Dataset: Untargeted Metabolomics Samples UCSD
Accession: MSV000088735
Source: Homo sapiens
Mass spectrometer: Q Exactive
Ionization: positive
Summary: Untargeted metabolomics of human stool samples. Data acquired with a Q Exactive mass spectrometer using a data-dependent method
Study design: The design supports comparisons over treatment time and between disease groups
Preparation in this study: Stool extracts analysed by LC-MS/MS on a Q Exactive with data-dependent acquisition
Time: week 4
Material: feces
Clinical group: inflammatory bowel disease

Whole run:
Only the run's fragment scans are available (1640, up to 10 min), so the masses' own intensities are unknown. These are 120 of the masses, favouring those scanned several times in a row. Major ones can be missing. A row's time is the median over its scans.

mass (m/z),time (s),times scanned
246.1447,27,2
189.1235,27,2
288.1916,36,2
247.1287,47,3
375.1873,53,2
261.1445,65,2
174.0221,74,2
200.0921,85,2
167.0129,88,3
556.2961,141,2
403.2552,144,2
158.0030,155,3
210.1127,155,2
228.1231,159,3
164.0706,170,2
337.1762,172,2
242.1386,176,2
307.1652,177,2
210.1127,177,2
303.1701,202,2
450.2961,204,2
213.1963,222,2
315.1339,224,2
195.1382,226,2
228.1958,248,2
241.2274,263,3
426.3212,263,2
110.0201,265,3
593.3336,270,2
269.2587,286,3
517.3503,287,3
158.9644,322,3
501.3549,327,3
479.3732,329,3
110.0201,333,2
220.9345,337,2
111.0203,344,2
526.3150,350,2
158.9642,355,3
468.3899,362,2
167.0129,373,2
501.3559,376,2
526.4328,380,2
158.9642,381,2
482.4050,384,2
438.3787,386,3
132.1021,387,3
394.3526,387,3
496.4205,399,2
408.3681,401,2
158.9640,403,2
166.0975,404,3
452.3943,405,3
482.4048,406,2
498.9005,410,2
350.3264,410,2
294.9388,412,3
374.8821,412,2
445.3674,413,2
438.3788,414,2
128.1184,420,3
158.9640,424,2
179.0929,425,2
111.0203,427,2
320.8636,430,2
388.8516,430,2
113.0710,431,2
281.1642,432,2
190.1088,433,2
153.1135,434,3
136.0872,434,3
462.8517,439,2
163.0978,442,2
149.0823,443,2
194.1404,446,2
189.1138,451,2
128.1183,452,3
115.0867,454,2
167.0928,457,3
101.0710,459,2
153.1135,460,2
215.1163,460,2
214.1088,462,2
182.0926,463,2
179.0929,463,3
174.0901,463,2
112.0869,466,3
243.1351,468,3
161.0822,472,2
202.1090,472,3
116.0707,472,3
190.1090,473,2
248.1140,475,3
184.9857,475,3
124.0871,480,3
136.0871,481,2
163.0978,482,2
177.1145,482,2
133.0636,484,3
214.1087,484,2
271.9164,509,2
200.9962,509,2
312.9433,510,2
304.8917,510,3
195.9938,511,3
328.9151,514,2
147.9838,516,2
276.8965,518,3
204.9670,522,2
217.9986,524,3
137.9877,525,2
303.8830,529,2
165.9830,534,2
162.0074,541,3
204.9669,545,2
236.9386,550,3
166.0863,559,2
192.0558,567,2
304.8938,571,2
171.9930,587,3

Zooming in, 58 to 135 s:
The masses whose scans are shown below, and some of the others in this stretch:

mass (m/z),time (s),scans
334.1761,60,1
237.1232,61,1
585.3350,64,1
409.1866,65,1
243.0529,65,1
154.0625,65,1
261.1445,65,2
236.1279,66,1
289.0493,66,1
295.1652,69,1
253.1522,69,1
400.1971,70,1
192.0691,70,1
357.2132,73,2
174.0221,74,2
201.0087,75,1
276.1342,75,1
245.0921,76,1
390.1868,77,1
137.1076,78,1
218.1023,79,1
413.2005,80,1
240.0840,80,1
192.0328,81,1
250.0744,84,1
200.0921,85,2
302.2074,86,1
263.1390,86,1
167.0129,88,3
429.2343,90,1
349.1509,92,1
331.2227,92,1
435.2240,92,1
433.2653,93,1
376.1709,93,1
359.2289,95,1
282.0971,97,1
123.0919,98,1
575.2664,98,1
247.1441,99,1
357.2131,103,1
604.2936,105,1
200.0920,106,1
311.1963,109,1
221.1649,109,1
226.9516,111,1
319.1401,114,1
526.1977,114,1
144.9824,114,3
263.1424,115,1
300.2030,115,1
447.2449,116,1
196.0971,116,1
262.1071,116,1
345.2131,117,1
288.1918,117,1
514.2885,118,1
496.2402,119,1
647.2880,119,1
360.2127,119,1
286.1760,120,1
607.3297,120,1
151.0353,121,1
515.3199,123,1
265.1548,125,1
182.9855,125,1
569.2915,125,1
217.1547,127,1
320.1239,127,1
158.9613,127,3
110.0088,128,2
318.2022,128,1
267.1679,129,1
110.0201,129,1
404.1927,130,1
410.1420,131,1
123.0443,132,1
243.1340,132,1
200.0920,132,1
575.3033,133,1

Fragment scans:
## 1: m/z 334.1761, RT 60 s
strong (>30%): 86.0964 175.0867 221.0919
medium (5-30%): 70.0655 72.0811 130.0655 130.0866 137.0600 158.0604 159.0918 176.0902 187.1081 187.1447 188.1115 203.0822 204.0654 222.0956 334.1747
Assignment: Ion C17H24N3O4+, likely [M+H]+ of C17H23N3O4; structure open.
Peak assignments:
  m/z 70.0655 C4H8N+
  m/z 72.0811 C4H10N+
  m/z 86.0964 C5H12N+
  m/z 130.0655 C9H8N+
  m/z 130.0866 C6H12NO2+
  m/z 137.0600 C8H9O2+ loss of C9H15N3O2
  m/z 158.0604 C10H8NO+ loss of C7H16N2O3
  m/z 159.0918 C10H11N2+ loss of C7H13NO4
  m/z 175.0867 C10H11N2O+ loss of C7H13NO3
  m/z 187.1081 C8H15N2O3+ loss of C9H9NO
  m/z 187.1447 C9H19N2O2+ loss of C8H5NO2
  m/z 203.0822 C11H11N2O2+ loss of C6H13NO2
  m/z 204.0654 C11H10NO3+ loss of C6H14N2O
  m/z 221.0919 C11H13N2O3+ loss of C6H11NO
  m/z 334.1747 C17H24N3O4+ precursor
Possible structures for C17H23N3O4 [M+H]+ (probability):
  CC(C)CC(N)C(=O)NC(CC1C(=O)Nc2ccccc21)C(=O)O (in silico), p=11%
  something else, p=89%

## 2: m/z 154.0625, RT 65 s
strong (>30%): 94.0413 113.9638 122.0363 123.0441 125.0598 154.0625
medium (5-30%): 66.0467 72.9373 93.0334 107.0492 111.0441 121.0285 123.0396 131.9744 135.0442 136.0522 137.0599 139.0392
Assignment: Losses from the precursor: H2O to 136.0522, CH4O to 122.0363, C2H4O2 to 94.0413. Ranked ion formulas (unconfirmed): C4H13NO3P+ 0.65. The first would be C4H12NO3P as [M+H]+. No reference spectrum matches.

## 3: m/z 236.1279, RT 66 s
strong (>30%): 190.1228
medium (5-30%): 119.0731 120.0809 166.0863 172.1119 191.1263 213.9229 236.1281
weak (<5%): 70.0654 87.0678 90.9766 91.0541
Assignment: Ion C13H18NO3+, likely [M+H]+ of C13H17NO3; structure open. Likely class: Carboxylic acids and derivatives.
Peak assignments:
  m/z 91.0541 C7H7+ loss of C6H11NO3
  m/z 119.0731 C8H9N+•
  m/z 120.0809 C8H10N+ loss of C5H8O3
  m/z 166.0863 C9H12NO2+ loss of C4H6O
  m/z 172.1119 C12H14N+ loss of CH2O2 + H2O
  m/z 190.1228 C12H16NO+ loss of CH2O2
  m/z 236.1281 C13H18NO3+ precursor
Possible structures for C13H17NO3 [M+H]+ (probability):
  2-(2-methylpropanoylamino)-3-phenylpropanoic acid, CC(C)C(=O)NC(Cc1ccccc1)C(=O)O, p=8%
  CC(=O)C(C)NC(Cc1ccccc1)C(=O)O (in silico), p=6%
  Phe-C4:0, CCCC(=O)NC(Cc1ccccc1)C(=O)O, p=5%
  something else, p=81%

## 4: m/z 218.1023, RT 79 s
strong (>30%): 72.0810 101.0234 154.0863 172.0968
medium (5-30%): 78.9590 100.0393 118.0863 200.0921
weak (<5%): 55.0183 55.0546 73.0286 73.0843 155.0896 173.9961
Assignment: Likely 2-(3-carboxypropanoylamino)-3-methylbutanoic acid, CC(C)C(NC(=O)CCC(=O)O)C(=O)O (C9H15NO5, [M+H]+). Likely class: Carboxylic acids and derivatives.
Peak assignments:
  m/z 72.0810 C4H10N+ valine immonium
  m/z 73.0286 C3H5O2+ loss of C6H11NO3
  m/z 100.0393 C4H6NO2+ loss of C5H10O3
  m/z 101.0234 C4H5O3+ loss of C5H11NO2
  m/z 118.0863 C5H12NO2+ loss of C4H4O3
  m/z 154.0863 C8H12NO2+ loss of CH2O2 + H2O
  m/z 172.0968 C8H14NO3+ loss of CH2O2
  m/z 200.0921 C9H14NO4+ loss of H2O
Possible structures for C9H15NO5 [M+H]+ (probability):
  2-(3-carboxypropanoylamino)-3-methylbutanoic acid, CC(C)C(NC(=O)CCC(=O)O)C(=O)O, p=73%
  something else, p=27%

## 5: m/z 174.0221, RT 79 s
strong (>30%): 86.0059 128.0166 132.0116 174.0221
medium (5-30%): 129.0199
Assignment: The ion is C6H8NO3S+.
Peak assignments:
  m/z 86.0059 C3H4NS+ loss of C3H4O3
  m/z 128.0166 C5H6NOS+ loss of CH2O2
  m/z 132.0116 C4H6NO2S+ loss of C2H2O
  m/z 174.0221 C6H8NO3S+ precursor

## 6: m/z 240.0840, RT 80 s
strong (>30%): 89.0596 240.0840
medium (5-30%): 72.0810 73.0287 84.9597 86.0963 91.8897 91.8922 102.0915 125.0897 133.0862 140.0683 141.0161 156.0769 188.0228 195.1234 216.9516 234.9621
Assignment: Appears at about the same time as scan 4, and the two masses fit one molecule, C9H15NO5, as [M+H]+ there and [M+Na]+ here. So this ion is probably C9H15NNaO5+.
Peak assignments:
  m/z 72.0810 C4H10N+ loss of C5H5NaO5
  m/z 73.0287 C3H5O2+ loss of C6H10NNaO3
  m/z 86.0963 C5H12N+ loss of C4H3NaO5
  m/z 89.0596 C4H9O2+ loss of C5H6NNaO3
  m/z 102.0915 C5H12NO+ loss of C4H3NaO4
  m/z 133.0862 C6H13O3+ loss of C3H2NNaO2
  m/z 140.0683 C5H11NNaO2+ loss of C4H4O3
  m/z 141.0161 C4H6NaO4+ loss of C5H9NO
  m/z 240.0840 C9H15NNaO5+ precursor
Possible structures for C9H15NO5 [M+Na]+ (probability):
  2-(3-carboxypropanoylamino)-3-methylbutanoic acid, CC(C)C(NC(=O)CCC(=O)O)C(=O)O, p=23%
  something else, p=77%

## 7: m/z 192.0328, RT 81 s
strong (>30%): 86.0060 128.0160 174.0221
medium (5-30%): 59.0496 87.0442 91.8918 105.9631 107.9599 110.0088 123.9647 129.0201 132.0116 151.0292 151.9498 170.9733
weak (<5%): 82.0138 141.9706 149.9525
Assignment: Tentative composition C6H10NO4S+. This ion alone may not settle the call.
Peak assignments:
  m/z 59.0496 C3H7O+ loss of C3H3NO3S
  m/z 86.0060 C3H4NS+ loss of C3H6O4
  m/z 87.0442 C4H7O2+ loss of C2H3NO2S
  m/z 128.0160 C5H6NOS+ loss of CH2O2 + H2O
  m/z 132.0116 C4H6NO2S+ loss of C2H4O2
  m/z 174.0221 C6H8NO3S+ loss of H2O

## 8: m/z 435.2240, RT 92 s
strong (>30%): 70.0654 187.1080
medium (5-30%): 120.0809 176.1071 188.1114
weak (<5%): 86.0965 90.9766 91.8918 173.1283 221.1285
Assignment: Ion C21H31N4O6+, likely [M+H]+ of C21H30N4O6; structure open. Likely class: Polypeptides.
Peak assignments:
  m/z 70.0654 C4H8N+
  m/z 120.0809 C8H10N+
  m/z 176.1071 C11H14NO+
  m/z 187.1080 C8H15N2O3+
  m/z 221.1285 C12H17N2O2+
Possible structures for C21H30N4O6 [M+H]+ (probability):
  CC(NC(=O)C1CCCN1C(=O)C(Cc1ccccc1)NC(=O)C(N)C(C)O)C(=O)O (in silico), p=11%
  CC(NC(=O)C1CCCN1C(=O)C(NC(=O)C(N)Cc1ccccc1)C(C)O)C(=O)O (in silico), p=5%
  something else, p=84%

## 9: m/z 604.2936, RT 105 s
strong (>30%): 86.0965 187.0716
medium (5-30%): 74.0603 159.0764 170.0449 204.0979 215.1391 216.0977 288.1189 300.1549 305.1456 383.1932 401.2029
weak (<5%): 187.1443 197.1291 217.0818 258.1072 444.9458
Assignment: Ion C24H42N7O11+, likely [M+H]+ of C24H41N7O11; structure open.
Peak assignments:
  m/z 74.0603 C3H8NO+
  m/z 86.0965 C5H12N+
  m/z 159.0764 C6H11N2O3+
  m/z 170.0449 C7H8NO4+
  m/z 187.0716 C7H11N2O4+
  m/z 187.1443 C9H19N2O2+
  m/z 197.1291 C10H17N2O2+
  m/z 204.0979 C7H14N3O4+
  m/z 215.1391 C10H19N2O3+
  m/z 216.0977 C8H14N3O4+
  m/z 288.1189 C11H18N3O6+
  m/z 300.1549 C13H22N3O5+
  m/z 305.1456 C11H21N4O6+
  m/z 383.1932 C17H27N4O6+

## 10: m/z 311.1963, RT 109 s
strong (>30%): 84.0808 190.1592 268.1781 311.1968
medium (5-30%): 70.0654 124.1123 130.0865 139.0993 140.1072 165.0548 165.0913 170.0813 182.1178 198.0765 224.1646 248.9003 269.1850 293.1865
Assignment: Tentative composition C16H27N2O4+.
Peak assignments:
  m/z 70.0654 C4H8N+
  m/z 84.0808 C5H10N+
  m/z 124.1123 C8H14N+ loss of C8H13NO4
  m/z 130.0865 C6H12NO2+ loss of C10H15NO2
  m/z 140.1072 C8H14NO+ loss of C8H13NO3
  m/z 165.0548 C9H9O3+ loss of C7H18N2O
  m/z 165.0913 C10H13O2+ loss of C6H14N2O2
  m/z 170.0813 C8H12NO3+ loss of C8H15NO
  m/z 182.1178 C10H16NO2+ loss of C6H11NO2
  m/z 190.1592 C13H20N+ loss of C3H7NO4
  m/z 198.0765 C9H12NO4+ loss of C7H15N
  m/z 224.1646 C13H22NO2+ loss of C3H5NO2
  m/z 268.1781 C14H24N2O3+•
  m/z 293.1865 C16H25N2O3+ loss of H2O
  m/z 311.1968 C16H27N2O4+ precursor

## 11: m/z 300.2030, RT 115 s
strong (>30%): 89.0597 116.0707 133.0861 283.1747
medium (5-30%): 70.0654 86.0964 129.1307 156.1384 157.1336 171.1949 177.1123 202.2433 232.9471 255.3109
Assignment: The ion is C12H30NO7+. Likely class: Organooxygen compounds.
Peak assignments:
  m/z 89.0597 C4H9O2+
  m/z 133.0861 C6H13O3+
  m/z 156.1384 C9H18NO+
  m/z 283.1747 C12H27O7+ loss of NH3

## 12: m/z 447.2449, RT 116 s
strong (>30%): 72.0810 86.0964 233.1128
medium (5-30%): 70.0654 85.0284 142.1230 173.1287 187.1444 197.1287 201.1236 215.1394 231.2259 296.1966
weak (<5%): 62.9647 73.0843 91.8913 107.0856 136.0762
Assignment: Ion C19H35N4O8+, likely [M+H]+ of C19H34N4O8; structure open. Likely class: Polypeptides.
Peak assignments:
  m/z 70.0654 C4H8N+
  m/z 72.0810 C4H10N+
  m/z 85.0284 C4H5O2+
  m/z 86.0964 C5H12N+
  m/z 142.1230 C8H16NO+
  m/z 173.1287 C8H17N2O2+
  m/z 187.1444 C9H19N2O2+
  m/z 197.1287 C10H17N2O2+
  m/z 201.1236 C9H17N2O3+
  m/z 215.1394 C10H19N2O3+
  m/z 233.1128 C9H17N2O5+
  m/z 296.1966 C15H26N3O3+ loss of C4H9NO5
Possible structures for C19H34N4O8 [M+H]+ (probability):
  CCC(C)C(N)C(=O)NC(C(=O)NC(C(=O)NC(CC(=O)O)C(=O)O)C(C)C)C(C)O (in silico), p=14%
  something else, p=86%

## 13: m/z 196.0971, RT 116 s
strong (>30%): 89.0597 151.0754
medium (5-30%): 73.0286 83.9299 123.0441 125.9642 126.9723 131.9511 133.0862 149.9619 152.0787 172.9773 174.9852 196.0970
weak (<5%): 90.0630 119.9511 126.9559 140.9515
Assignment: Tentative composition C10H14NO3+.
Peak assignments:
  m/z 73.0286 C3H5O2+ loss of C7H9NO
  m/z 89.0597 C4H9O2+ loss of C6H5NO
  m/z 123.0441 C7H7O2+ loss of C3H7NO
  m/z 151.0754 C9H11O2+ loss of CH3NO
  m/z 196.0970 C10H14NO3+ precursor

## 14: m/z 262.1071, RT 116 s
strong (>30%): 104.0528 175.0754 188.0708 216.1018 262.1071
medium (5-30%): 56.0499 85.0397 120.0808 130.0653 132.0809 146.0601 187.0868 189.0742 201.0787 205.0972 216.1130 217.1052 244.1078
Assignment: Ion C14H16NO4+, likely [M+H]+ of C14H15NO4; structure open.
Peak assignments:
  m/z 56.0499 C3H6N+
  m/z 120.0808 C8H10N+ loss of C6H6O4
  m/z 130.0653 C9H8N+ loss of C5H8O4
  m/z 132.0809 C9H10N+ loss of C5H6O4
  m/z 146.0601 C9H8NO+ loss of C5H8O3
  m/z 175.0754 C11H11O2+ loss of C3H5NO2
  m/z 188.0708 C11H10NO2+ loss of C3H6O2
  m/z 216.1018 C13H14NO2+ loss of CH2O2
  m/z 262.1071 C14H16NO4+ precursor

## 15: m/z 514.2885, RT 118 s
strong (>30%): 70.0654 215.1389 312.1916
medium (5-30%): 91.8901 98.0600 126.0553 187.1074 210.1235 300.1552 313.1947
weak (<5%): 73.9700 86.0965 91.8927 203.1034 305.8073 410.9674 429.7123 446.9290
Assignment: Ion C23H40N5O8+, likely [M+H]+ of C23H39N5O8; structure open. Likely class: Polypeptides.
Peak assignments:
  m/z 70.0654 C4H8N+
  m/z 86.0965 C5H12N+
  m/z 98.0600 C5H8NO+
  m/z 126.0553 C6H8NO2+
  m/z 187.1074 C8H15N2O3+
  m/z 203.1034 C8H15N2O4+
  m/z 210.1235 C10H16N3O2+
  m/z 215.1389 C10H19N2O3+
  m/z 300.1552 C13H22N3O5+
  m/z 312.1916 C15H26N3O4+
Possible structures for C23H39N5O8 [M+H]+ (probability):
  CC(C)C(NC(=O)C1CCCN1C(=O)C1CCCN1C(=O)C(NC(=O)C(N)C(C)O)C(C)O)C(=O)O (in silico), p=22%
  something else, p=78%

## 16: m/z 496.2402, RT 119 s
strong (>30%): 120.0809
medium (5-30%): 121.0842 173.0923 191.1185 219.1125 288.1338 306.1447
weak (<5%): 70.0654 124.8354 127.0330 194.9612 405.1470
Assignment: By mass alone: 173.0923 C7H13N2O3+, 120.0809 C8H10N+. Often a marker: 120.0809 (phenylalanine immonium); isomers are possible. Ranked ion formulas (unconfirmed): C22H34N5O8+ 0.13. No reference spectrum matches.

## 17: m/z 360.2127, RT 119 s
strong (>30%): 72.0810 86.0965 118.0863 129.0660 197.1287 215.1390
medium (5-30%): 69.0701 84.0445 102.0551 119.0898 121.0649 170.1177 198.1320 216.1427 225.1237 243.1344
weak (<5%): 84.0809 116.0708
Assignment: Tentatively Glu-Ile-Val, CCC(C)C(NC(=O)C(N)CCC(=O)O)C(=O)NC(C(=O)O)C(C)C or a related isomer (C16H29N3O6, [M+H]+). Likely class: Polypeptides.
Peak assignments:
  m/z 69.0701 C5H9+
  m/z 72.0810 C4H10N+
  m/z 84.0445 C4H6NO+
  m/z 84.0809 C5H10N+
  m/z 86.0965 C5H12N+
  m/z 102.0551 C4H8NO2+
  m/z 116.0708 C5H10NO2+
  m/z 118.0863 C5H12NO2+
  m/z 121.0649 C8H9O+
  m/z 129.0660 C5H9N2O2+
  m/z 170.1177 C9H16NO2+ loss of C7H14N2O4
  m/z 197.1287 C10H17N2O2+ loss of C6H13NO4
  m/z 215.1390 C10H19N2O3+ loss of C6H11NO3
  m/z 225.1237 C11H17N2O3+ loss of C5H13NO3
  m/z 243.1344 C11H19N2O4+ loss of C5H11NO2
Possible structures for C16H29N3O6 [M+H]+ (probability):
  Glu-Ile-Val, CCC(C)C(NC(=O)C(N)CCC(=O)O)C(=O)NC(C(=O)O)C(C)C, p=34%
  Glu-Leu-Val, CC(C)CC(NC(=O)C(N)CCC(=O)O)C(=O)NC(C(=O)O)C(C)C, p=9%
  something else, p=57%

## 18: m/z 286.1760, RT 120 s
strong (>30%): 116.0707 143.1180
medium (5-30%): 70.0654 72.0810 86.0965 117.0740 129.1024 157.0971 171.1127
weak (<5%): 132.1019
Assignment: Tentatively Gly-Ile-Pro, CCC(C)C(NC(=O)CN)C(=O)N1CCCC1C(=O)O or a related isomer (C13H23N3O4, [M+H]+). Likely class: Carboxylic acids and derivatives.
Peak assignments:
  m/z 70.0654 C4H8N+
  m/z 72.0810 C4H10N+
  m/z 86.0965 C5H12N+
  m/z 116.0707 C5H10NO2+ loss of C8H14N2O2
  m/z 129.1024 C6H13N2O+ loss of C7H11NO3
  m/z 143.1180 C7H15N2O+ loss of C6H9NO3
  m/z 157.0971 C7H13N2O2+ loss of C6H11NO2
  m/z 171.1127 C8H15N2O2+ loss of C5H9NO2

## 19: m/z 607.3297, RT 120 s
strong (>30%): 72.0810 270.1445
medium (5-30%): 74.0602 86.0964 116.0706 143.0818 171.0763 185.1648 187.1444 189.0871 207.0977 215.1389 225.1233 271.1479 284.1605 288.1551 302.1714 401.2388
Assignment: Ion C25H47N6O11+, likely [M+H]+ of C25H46N6O11; structure open.
Peak assignments:
  m/z 72.0810 C4H10N+
  m/z 74.0602 C3H8NO+
  m/z 86.0964 C5H12N+
  m/z 116.0706 C5H10NO2+
  m/z 143.0818 C6H11N2O2+
  m/z 171.0763 C7H11N2O3+
  m/z 185.1648 C10H21N2O+
  m/z 187.1444 C9H19N2O2+
  m/z 189.0871 C7H13N2O4+
  m/z 207.0977 C7H15N2O5+
  m/z 215.1389 C10H19N2O3+
  m/z 225.1233 C11H17N2O3+
  m/z 270.1445 C12H20N3O4+
  m/z 284.1605 C13H22N3O4+
  m/z 288.1551 C12H22N3O5+
  m/z 302.1714 C13H24N3O5+

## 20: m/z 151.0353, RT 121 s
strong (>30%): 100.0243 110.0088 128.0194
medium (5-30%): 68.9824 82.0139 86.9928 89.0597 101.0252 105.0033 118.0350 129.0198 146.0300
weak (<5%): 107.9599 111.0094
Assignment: Probably not a sample metabolite as such: magnesium adduct ion, MgC5H7N2O2+.

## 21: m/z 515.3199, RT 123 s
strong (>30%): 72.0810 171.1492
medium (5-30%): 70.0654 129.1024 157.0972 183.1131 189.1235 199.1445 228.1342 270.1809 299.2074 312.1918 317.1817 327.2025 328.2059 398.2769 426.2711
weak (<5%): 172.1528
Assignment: Ion C23H43N6O7+, likely [M+H]+ of C23H42N6O7; structure open. Likely class: Carboxylic acids and derivatives.
Peak assignments:
  m/z 70.0654 C4H8N+
  m/z 72.0810 C4H10N+
  m/z 129.1024 C6H13N2O+
  m/z 157.0972 C7H13N2O2+
  m/z 171.1492 C9H19N2O+
  m/z 183.1131 C9H15N2O2+
  m/z 189.1235 C8H17N2O3+
  m/z 199.1445 C10H19N2O2+
  m/z 228.1342 C10H18N3O3+
  m/z 270.1809 C13H24N3O3+
  m/z 299.2074 C14H27N4O3+
  m/z 312.1918 C15H26N3O4+
  m/z 317.1817 C13H25N4O5+ loss of C10H18N2O2
  m/z 327.2025 C15H27N4O4+ loss of C8H16N2O3
  m/z 398.2769 C19H36N5O4+ loss of C4H7NO3
  m/z 426.2711 C20H36N5O5+ loss of C3H7NO2
Possible structures for C23H42N6O7 [M+H]+ (probability):
  CC(NC(=O)C(NC(=O)C(C)NC(=O)CNC(=O)C(NC(=O)C(N)C(C)C)C(C)C)C(C)C)C(=O)O (in silico), p=13%
  something else, p=87%

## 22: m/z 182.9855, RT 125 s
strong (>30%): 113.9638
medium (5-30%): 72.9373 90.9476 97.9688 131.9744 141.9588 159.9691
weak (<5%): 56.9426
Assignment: Likely inorganic or metal-containing ion.

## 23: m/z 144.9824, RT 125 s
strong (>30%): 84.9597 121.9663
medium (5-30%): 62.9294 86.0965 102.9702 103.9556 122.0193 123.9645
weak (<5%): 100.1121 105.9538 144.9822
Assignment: Likely inorganic or metal-containing ion.

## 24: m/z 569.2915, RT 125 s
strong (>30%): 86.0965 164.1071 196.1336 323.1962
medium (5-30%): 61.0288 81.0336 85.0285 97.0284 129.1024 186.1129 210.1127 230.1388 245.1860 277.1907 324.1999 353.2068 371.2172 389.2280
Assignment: Losses from the precursor: C12H20O10 to 245.1860. By mass alone: 164.1071 C10H14NO+, 129.1024 C6H13N2O+, 97.0284 C5H5O2+, 86.0965 C5H12N+, 85.0285 C4H5O2+, 81.0336 C5H5O+, 61.0288 C2H5O2+. Often a marker: 86.0965 (leucine or isoleucine immonium); isomers are possible. Ranked ion formulas (unconfirmed): C23H42N6NaO9+ 0.08. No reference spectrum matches.

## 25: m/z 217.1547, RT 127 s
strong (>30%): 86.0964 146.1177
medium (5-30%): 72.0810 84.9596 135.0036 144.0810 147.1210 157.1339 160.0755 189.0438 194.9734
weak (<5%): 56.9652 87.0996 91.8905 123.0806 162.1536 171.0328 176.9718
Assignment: Ion C10H21N2O3+, likely [M+H]+ of C10H20N2O3; structure open. Likely class: Carboxylic acids and derivatives. A better scan would help confirm this.
Peak assignments:
  m/z 72.0810 C4H10N+ loss of C6H11NO3
  m/z 86.0964 C5H12N+ loss of C5H9NO3
  m/z 146.1177 C7H16NO2+ loss of C3H5NO
  m/z 157.1339 C8H17N2O+ loss of C2H4O2

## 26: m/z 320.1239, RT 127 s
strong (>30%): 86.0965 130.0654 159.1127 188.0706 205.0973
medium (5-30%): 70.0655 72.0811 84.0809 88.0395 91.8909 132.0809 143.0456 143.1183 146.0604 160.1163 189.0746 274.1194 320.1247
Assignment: Tentatively aspartyltryptophan, NC(CC(=O)O)C(=O)NC(Cc1c[nH]c2ccccc12)C(=O)O or a related isomer (C15H17N3O5, [M+H]+). Likely class: Carboxylic acids and derivatives.
Peak assignments:
  m/z 70.0655 C4H8N+
  m/z 72.0811 C4H10N+
  m/z 84.0809 C5H10N+
  m/z 86.0965 C5H12N+
  m/z 88.0395 C3H6NO2+
  m/z 130.0654 C9H8N+ loss of C6H10N2O5
  m/z 132.0809 C9H10N+ loss of C6H8N2O5
  m/z 143.0456 C5H7N2O3+ loss of C10H11NO2
  m/z 146.0604 C9H8NO+ loss of C6H10N2O4
  m/z 188.0706 C11H10NO2+ loss of C4H8N2O3
  m/z 205.0973 C11H13N2O2+ loss of C4H5NO3
  m/z 274.1194 C14H16N3O3+ loss of CH2O2
  m/z 320.1247 C15H18N3O5+ precursor

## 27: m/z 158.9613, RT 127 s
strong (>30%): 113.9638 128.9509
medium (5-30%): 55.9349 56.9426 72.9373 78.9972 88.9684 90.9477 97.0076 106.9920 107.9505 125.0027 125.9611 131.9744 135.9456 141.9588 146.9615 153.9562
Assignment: Likely salt cluster ion.

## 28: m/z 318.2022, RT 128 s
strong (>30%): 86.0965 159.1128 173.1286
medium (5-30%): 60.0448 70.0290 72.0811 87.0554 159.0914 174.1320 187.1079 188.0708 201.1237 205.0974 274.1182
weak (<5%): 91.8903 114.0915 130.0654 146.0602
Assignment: Ion C14H28N3O5+, likely [M+H]+ of C14H27N3O5; structure open. Likely class: Carboxylic acids and derivatives.
Peak assignments:
  m/z 60.0448 C2H6NO+
  m/z 70.0290 C3H4NO+
  m/z 72.0811 C4H10N+
  m/z 86.0965 C5H12N+
  m/z 87.0554 C3H7N2O+
  m/z 114.0915 C6H12NO+
  m/z 130.0654 C9H8N+
  m/z 146.0602 C9H8NO+
  m/z 159.0914 C10H11N2+
  m/z 159.1128 C7H15N2O2+ loss of C7H13NO3
  m/z 173.1286 C8H17N2O2+ loss of C6H11NO3
  m/z 187.1079 C8H15N2O3+ loss of C6H13NO2
  m/z 201.1237 C9H17N2O3+ loss of C5H11NO2
  m/z 205.0974 C11H13N2O2+
Possible structures for C14H27N3O5 [M+H]+ (probability):
  Ser-Val-Ile, CCC(C)C(NC(=O)C(NC(=O)C(N)CO)C(C)C)C(=O)O, p=20%
  Ser-Val-Leu, CC(C)CC(NC(=O)C(NC(=O)C(N)CO)C(C)C)C(=O)O, p=15%
  Ser-Leu-Val, CC(C)CC(NC(=O)C(N)CO)C(=O)NC(C(=O)O)C(C)C, p=7%
  something else, p=58%

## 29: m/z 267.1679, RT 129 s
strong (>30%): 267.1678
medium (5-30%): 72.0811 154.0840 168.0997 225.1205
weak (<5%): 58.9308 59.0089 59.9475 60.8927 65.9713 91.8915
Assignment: Ion C12H24N2NaO3+, likely [M+Na]+ of C12H24N2O3; structure open. Likely class: Carboxylic acids and derivatives.
Peak assignments:
  m/z 72.0811 C4H10N+ loss of C8H14NNaO3
  m/z 154.0840 C6H13NNaO2+ loss of C6H11NO
  m/z 168.0997 C7H15NNaO2+ loss of C5H9NO
  m/z 225.1205 C9H18N2NaO3+ loss of C3H6
  m/z 267.1678 C12H24N2NaO3+ precursor
Possible structures for C12H24N2O3 [M+Na]+ (probability):
  Leucylleucine, CC(C)CC(N)C(=O)NC(CC(C)C)C(=O)O, p=49%
  H-Leu-Ile-OH, CCC(C)C(NC(=O)C(N)CC(C)C)C(=O)O, p=8%
  something else, p=43%

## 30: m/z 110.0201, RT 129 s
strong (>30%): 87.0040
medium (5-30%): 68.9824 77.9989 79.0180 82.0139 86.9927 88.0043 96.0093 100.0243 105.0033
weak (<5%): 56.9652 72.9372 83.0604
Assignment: Likely inorganic or metal-containing ion.

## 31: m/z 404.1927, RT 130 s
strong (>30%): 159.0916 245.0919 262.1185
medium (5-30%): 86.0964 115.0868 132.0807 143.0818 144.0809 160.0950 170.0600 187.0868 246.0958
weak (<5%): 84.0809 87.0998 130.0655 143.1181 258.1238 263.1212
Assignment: Ion C19H26N5O5+, likely [M+H]+ of C19H25N5O5; structure open. Likely class: Polypeptides.
Peak assignments:
  m/z 86.0964 C5H12N+
  m/z 115.0868 C5H11N2O+
  m/z 130.0655 C9H8N+
  m/z 132.0807 C9H10N+
  m/z 143.0818 C6H11N2O2+
  m/z 143.1181 C7H15N2O+
  m/z 144.0809 C10H10N+
  m/z 159.0916 C10H11N2+
  m/z 170.0600 C11H8NO+
  m/z 187.0868 C11H11N2O+
  m/z 245.0919 C13H13N2O3+ loss of C6H13N3O2
  m/z 262.1185 C13H16N3O3+ loss of C6H10N2O2
Possible structures for C19H25N5O5 [M+H]+ (probability):
  CC(N)C(=O)NC(C)C(=O)NC(Cc1c[nH]c2ccccc12)C(=O)NCC(=O)O (in silico), p=22%
  something else, p=78%

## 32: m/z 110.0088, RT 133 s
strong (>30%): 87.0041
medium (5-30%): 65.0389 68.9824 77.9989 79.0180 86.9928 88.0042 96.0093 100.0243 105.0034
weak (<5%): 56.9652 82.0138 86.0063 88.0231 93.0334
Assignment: Probably not a sample metabolite as such: magnesium adduct ion, MgC3H4NO2+.

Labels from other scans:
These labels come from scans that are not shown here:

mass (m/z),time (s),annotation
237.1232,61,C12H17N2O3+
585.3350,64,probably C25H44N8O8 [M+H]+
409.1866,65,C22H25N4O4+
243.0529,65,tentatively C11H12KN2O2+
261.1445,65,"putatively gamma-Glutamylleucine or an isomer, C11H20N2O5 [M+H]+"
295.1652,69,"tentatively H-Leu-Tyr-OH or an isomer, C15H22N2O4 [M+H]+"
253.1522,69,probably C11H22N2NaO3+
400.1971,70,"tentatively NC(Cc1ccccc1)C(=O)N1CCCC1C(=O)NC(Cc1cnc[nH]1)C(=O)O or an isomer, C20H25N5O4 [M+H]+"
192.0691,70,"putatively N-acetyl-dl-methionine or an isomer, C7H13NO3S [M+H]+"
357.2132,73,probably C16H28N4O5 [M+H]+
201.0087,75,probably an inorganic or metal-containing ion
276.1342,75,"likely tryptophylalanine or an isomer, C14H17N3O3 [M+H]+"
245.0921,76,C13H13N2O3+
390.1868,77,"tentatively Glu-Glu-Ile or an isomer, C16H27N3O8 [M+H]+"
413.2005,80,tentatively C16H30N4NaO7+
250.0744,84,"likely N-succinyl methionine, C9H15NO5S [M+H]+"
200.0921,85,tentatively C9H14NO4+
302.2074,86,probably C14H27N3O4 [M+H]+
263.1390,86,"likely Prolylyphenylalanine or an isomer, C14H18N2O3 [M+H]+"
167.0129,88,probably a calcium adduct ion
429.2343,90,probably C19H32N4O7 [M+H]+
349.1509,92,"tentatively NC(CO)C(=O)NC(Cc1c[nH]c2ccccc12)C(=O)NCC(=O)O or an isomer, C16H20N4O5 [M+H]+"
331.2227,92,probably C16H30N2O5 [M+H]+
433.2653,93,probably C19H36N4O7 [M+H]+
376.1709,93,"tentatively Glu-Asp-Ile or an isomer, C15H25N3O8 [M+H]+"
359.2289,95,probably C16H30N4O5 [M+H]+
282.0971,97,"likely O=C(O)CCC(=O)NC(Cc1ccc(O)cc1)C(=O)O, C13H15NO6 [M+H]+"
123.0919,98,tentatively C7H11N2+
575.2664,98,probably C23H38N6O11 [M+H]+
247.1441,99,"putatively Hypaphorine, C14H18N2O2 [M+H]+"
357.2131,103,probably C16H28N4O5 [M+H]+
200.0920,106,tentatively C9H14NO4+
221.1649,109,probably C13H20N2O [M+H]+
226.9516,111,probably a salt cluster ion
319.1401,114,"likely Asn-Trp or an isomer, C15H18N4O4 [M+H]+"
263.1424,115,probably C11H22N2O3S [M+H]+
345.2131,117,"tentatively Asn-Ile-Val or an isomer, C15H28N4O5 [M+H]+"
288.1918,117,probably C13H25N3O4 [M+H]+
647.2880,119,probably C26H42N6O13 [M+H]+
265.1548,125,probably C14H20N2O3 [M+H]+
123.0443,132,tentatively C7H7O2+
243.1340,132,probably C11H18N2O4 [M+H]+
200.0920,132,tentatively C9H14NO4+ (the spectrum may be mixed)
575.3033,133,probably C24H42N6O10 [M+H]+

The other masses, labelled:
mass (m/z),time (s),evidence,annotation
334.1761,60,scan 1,probably C17H23N3O4 [M+H]+
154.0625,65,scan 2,unknown
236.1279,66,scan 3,probably C13H17NO3 [M+H]+
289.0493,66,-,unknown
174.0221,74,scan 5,C6H8NO3S+
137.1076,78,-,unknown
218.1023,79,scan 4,"likely 2-(3-carboxypropanoylamino)-3-methylbutanoic acid, C9H15NO5 [M+H]+"
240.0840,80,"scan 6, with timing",probably [M+Na]+ of the molecule that gives 218.1023 (C9H15NO5)
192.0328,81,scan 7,tentatively C6H10NO4S+
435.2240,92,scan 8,probably C21H30N4O6 [M+H]+
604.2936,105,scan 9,probably C24H41N7O11 [M+H]+
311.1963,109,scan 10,tentatively C16H27N2O4+
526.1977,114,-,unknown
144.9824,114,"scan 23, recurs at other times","probably an inorganic or metal-containing ion (perhaps background, or a peak's tail)"
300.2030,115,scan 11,C12H30NO7+
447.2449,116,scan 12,probably C19H34N4O8 [M+H]+
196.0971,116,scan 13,tentatively C10H14NO3+
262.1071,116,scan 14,probably C14H15NO4 [M+H]+
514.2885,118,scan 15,probably C23H39N5O8 [M+H]+
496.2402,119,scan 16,unknown
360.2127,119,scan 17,"tentatively Glu-Ile-Val or an isomer, C16H29N3O6 [M+H]+"
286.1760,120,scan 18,"tentatively Gly-Ile-Pro or an isomer, C13H23N3O4 [M+H]+"
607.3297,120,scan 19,probably C25H46N6O11 [M+H]+
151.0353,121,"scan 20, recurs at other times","probably a magnesium adduct ion (perhaps background, or a peak's tail)"
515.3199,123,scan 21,probably C23H42N6O7 [M+H]+
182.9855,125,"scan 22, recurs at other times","probably an inorganic or metal-containing ion (perhaps background, or a peak's tail)"
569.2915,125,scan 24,unknown
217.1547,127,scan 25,probably C10H20N2O3 [M+H]+
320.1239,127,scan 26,"tentatively aspartyltryptophan or an isomer, C15H17N3O5 [M+H]+"
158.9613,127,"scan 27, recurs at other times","probably a salt cluster ion (perhaps background, or a peak's tail)"
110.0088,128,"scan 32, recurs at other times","probably a magnesium adduct ion (perhaps background, or a peak's tail)"
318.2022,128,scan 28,probably C14H27N3O5 [M+H]+
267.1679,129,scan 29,probably C12H24N2O3 [M+Na]+
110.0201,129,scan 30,probably an inorganic or metal-containing ion
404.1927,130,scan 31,probably C19H25N5O5 [M+H]+
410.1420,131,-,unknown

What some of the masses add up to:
- At 79 s, 2 masses probably come from one molecule, likely 2-(3-carboxypropanoylamino)-3-methylbutanoic acid (C9H15NO5): 218.1023 [M+H]+ and 240.0840 [M+Na]+.